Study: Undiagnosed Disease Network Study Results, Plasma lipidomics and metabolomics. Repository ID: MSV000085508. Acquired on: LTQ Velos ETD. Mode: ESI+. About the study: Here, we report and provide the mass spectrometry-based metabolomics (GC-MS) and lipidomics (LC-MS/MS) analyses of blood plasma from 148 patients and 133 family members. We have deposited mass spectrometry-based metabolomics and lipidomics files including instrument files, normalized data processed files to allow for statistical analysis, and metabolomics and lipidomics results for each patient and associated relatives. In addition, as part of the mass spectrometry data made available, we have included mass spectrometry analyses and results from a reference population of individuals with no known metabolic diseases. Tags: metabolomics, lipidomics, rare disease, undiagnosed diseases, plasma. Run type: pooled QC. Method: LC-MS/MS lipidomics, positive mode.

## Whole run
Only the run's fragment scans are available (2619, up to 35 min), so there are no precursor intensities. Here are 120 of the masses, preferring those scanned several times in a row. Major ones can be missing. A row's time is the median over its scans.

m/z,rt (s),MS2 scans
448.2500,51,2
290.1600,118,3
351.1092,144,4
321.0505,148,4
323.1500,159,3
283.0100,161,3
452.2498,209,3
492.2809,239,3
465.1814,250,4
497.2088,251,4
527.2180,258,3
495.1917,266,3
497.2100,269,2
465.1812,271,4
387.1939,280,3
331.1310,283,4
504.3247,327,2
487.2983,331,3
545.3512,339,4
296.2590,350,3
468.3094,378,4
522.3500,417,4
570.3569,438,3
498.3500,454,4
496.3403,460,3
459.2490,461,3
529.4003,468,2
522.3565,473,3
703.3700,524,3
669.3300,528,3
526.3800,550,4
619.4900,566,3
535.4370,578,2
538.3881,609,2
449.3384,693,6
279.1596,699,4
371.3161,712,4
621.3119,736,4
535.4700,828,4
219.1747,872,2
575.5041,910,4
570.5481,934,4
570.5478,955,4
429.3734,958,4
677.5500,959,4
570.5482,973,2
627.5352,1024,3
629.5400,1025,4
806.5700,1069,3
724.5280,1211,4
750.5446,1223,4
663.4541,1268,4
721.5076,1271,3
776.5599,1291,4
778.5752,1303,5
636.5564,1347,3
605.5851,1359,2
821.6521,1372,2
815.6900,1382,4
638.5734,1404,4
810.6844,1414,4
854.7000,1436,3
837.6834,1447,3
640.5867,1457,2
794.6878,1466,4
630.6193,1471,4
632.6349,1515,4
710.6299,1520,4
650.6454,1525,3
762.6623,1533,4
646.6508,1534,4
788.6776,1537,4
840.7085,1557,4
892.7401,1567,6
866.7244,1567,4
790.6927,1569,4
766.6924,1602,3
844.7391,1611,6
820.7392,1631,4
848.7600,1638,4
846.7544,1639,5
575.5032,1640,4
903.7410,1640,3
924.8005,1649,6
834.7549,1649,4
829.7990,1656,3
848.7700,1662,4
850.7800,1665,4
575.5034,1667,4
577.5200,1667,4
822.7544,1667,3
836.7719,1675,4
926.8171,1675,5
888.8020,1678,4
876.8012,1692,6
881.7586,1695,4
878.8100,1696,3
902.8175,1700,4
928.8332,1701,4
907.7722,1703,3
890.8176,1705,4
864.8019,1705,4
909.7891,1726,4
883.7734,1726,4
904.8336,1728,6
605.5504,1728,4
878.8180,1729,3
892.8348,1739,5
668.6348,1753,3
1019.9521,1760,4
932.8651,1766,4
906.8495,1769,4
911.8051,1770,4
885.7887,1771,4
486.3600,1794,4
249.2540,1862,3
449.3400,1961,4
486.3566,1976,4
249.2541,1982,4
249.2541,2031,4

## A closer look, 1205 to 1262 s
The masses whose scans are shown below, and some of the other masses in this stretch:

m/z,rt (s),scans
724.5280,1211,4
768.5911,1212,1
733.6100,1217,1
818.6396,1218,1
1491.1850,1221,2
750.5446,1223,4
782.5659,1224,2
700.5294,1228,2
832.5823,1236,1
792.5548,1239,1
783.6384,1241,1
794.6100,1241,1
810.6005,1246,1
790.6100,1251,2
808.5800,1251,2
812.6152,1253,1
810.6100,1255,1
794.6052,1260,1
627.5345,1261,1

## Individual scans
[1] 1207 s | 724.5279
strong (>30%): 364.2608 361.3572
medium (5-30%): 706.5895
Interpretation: Best ion formula, uncertain: C41H75NO7P+. Likely class: Glycerophospholipids.
Peaks:
  364.2608: C18H39NO4P+

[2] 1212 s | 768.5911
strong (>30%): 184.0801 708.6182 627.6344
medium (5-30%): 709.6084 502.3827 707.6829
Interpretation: Best ion formula, uncertain: C44H83NO7P+.

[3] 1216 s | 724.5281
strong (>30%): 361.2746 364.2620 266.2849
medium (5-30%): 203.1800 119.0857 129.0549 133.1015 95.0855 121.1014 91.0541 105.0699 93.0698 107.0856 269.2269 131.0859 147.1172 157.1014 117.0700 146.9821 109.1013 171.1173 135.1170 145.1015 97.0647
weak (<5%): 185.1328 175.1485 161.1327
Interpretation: Composition C41H75NO7P+; not identified further. Likely class: Glycerophospholipids.
Peaks:
  91.0541: C7H7+
  93.0698: C7H9+
  95.0855: C7H11+
  97.0647: C6H9O+
  105.0699: C8H9+
  107.0856: C8H11+
  109.1013: C8H13+
  117.0700: C9H9+
  119.0857: C9H11+
  121.1014: C9H13+
  129.0549: C6H9O3+
  131.0859: C10H11+
  133.1015: C10H13+
  135.1170: C10H15+
  145.1015: C11H13+
  147.1172: C11H15+
  157.1014: C12H13+
  161.1327: C12H17+
  171.1173: C13H15+
  175.1485: C13H19+
  185.1328: C14H17+
  203.1800: C15H23+
  266.2849: C18H36N+
  269.2269: C20H29+
  361.2746: C23H37O3+

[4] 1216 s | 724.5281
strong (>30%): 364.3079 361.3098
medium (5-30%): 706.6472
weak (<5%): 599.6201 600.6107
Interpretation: Best ion formula, uncertain: C41H75NO7P+. A better scan would help confirm this.

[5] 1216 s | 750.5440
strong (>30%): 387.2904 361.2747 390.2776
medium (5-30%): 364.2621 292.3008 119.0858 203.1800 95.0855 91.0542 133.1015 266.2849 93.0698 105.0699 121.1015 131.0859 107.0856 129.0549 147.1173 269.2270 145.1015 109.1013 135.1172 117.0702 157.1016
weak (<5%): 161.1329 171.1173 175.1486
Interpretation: Composition C43H77NO7P+; not identified further. Likely class: Glycerophospholipids.
Peaks:
  91.0542: C7H7+
  93.0698: C7H9+
  95.0855: C7H11+
  105.0699: C8H9+
  107.0856: C8H11+
  109.1013: C8H13+
  117.0702: C9H9+
  119.0858: C9H11+
  121.1015: C9H13+
  129.0549: C6H9O3+
  131.0859: C10H11+
  133.1015: C10H13+
  135.1172: C10H15+
  145.1015: C11H13+
  147.1173: C11H15+
  157.1016: C12H13+
  161.1329: C12H17+
  171.1173: C13H15+
  175.1486: C13H19+
  203.1800: C15H23+
  266.2849: C18H36N+
  269.2270: C20H29+
  292.3008: C20H38N+
  361.2747: C23H37O3+
  387.2904: C25H39O3+

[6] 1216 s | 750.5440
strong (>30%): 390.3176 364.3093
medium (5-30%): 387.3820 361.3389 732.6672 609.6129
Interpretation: Best ion formula, uncertain: C43H77NO7P+. A better scan would help confirm this.
Peaks:
  387.3820: C24H51O3+
  390.3176: C28H40N+

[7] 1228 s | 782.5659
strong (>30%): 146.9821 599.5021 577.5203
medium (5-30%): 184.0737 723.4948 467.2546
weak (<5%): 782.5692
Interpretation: Lipid PC 34:1 (C42H82NO8P, [M+Na]+); chains and positions are not fixed.
Peaks:
  146.9821: C2H5NaO4P+
  467.2546: C23H41NaO6P+
  723.4948: C39H73NaO8P+
  782.5692: C42H82NNaO8P+ (precursor)

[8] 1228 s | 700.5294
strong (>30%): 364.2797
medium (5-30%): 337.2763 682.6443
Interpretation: Composition C39H75NO7P+; not identified further. A better scan would help confirm this.

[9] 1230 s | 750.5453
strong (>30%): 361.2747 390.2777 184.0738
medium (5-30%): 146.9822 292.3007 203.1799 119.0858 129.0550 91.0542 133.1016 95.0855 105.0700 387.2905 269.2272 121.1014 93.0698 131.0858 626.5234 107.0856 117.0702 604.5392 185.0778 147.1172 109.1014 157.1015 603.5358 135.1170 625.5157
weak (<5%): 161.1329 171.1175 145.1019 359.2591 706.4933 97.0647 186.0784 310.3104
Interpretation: C43H77NO7P+; most likely C43H76NO7P as [M+H]+. No structure assigned. Likely class: Glycerophospholipids.
Peaks:
  91.0542: C7H7+
  93.0698: C7H9+
  95.0855: C7H11+
  97.0647: C6H9O+
  105.0700: C8H9+
  107.0856: C8H11+
  109.1014: C8H13+
  117.0702: C9H9+
  119.0858: C9H11+
  121.1014: C9H13+
  129.0550: C6H9O3+
  131.0858: C10H11+
  133.1016: C10H13+
  135.1170: C10H15+
  145.1019: C11H13+
  147.1172: C11H15+
  157.1015: C12H13+
  161.1329: C12H17+
  171.1175: C13H15+
  184.0738: C5H15NO4P+
  203.1799: C15H23+
  269.2272: C20H29+
  292.3007: C20H38N+
  310.3104: C20H40NO+
  359.2591: C23H35O3+
  361.2747: C23H37O3+
  387.2905: C25H39O3+
  603.5358: C39H71O4+

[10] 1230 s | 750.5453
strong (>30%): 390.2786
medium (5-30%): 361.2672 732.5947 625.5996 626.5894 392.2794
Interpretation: Composition C43H77NO7P+; not identified further. Likely class: Glycerophospholipids.
Peaks:
  392.2794: C23H38NO4+
  626.5894: C42H76NO2+

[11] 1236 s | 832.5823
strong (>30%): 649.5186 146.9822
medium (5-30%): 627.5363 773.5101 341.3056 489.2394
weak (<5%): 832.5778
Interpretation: Tentatively the lipid PC 38:4 (C46H84NO8P, [M+Na]+).
Peaks:
  146.9822: C2H5NaO4P+
  341.3056: C21H41O3+
  489.2394: C25H39NaO6P+
  773.5101: C43H75NaO8P+
  832.5778: C46H84NNaO8P+ (precursor)

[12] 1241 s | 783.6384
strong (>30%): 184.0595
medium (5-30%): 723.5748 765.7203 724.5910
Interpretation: Best ion formula, uncertain: C45H88N2O6P+. A better scan would help confirm this.

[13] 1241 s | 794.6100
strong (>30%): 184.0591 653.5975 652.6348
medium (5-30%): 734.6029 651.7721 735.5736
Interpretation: Best ion formula, uncertain: C46H85NO7P+. A better scan would help confirm this.

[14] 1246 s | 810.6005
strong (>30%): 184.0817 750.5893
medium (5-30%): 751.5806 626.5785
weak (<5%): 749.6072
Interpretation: Best ion formula, uncertain: C46H85NO8P+. A better scan would help confirm this.

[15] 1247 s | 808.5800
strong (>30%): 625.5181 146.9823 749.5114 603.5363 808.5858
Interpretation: Best ion formula, uncertain: C44H84NNaO8P+. Likely class: Glycerophospholipids.
Peaks:
  146.9823: C2H5NaO4P+
  749.5114: C41H75NaO8P+
  808.5858: C44H84NNaO8P+ (precursor)

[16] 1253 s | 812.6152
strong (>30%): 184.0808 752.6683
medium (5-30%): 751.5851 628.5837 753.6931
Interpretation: Best ion formula, uncertain: C46H87NO8P+. A better scan would help confirm this.

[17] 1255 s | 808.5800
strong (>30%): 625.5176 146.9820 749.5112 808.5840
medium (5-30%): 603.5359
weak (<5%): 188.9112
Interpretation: Best ion formula, uncertain: C44H84NNaO8P+. Likely class: Glycerophospholipids.
Peaks:
  146.9820: C2H5NaO4P+
  749.5112: C41H75NaO8P+
  808.5840: C44H84NNaO8P+ (precursor)

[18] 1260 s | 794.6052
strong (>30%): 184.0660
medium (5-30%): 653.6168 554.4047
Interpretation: Best ion formula, uncertain: C46H85NO7P+. Likely class: Glycerophospholipids.

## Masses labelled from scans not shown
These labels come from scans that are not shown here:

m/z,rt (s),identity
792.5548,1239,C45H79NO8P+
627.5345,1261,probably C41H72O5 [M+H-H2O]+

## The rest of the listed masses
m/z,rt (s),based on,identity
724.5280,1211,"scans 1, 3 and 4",tentatively C41H75NO7P+
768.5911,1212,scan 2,tentatively C44H83NO7P+
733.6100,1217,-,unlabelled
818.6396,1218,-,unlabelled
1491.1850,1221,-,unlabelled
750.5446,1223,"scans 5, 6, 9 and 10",probably C43H76NO7P [M+H]+
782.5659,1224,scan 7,"PC 34:1, C42H82NO8P [M+Na]+"
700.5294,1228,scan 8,probably C39H75NO7P+
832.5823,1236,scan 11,"tentatively PC 38:4, C46H84NO8P [M+Na]+"
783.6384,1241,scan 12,tentatively C45H88N2O6P+
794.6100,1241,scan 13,tentatively C46H85NO7P+
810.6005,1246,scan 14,tentatively C46H85NO8P+
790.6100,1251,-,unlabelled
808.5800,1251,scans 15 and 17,tentatively C44H84NNaO8P+
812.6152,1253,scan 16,tentatively C46H87NO8P+
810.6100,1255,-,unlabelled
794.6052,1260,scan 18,tentatively C46H85NO7P+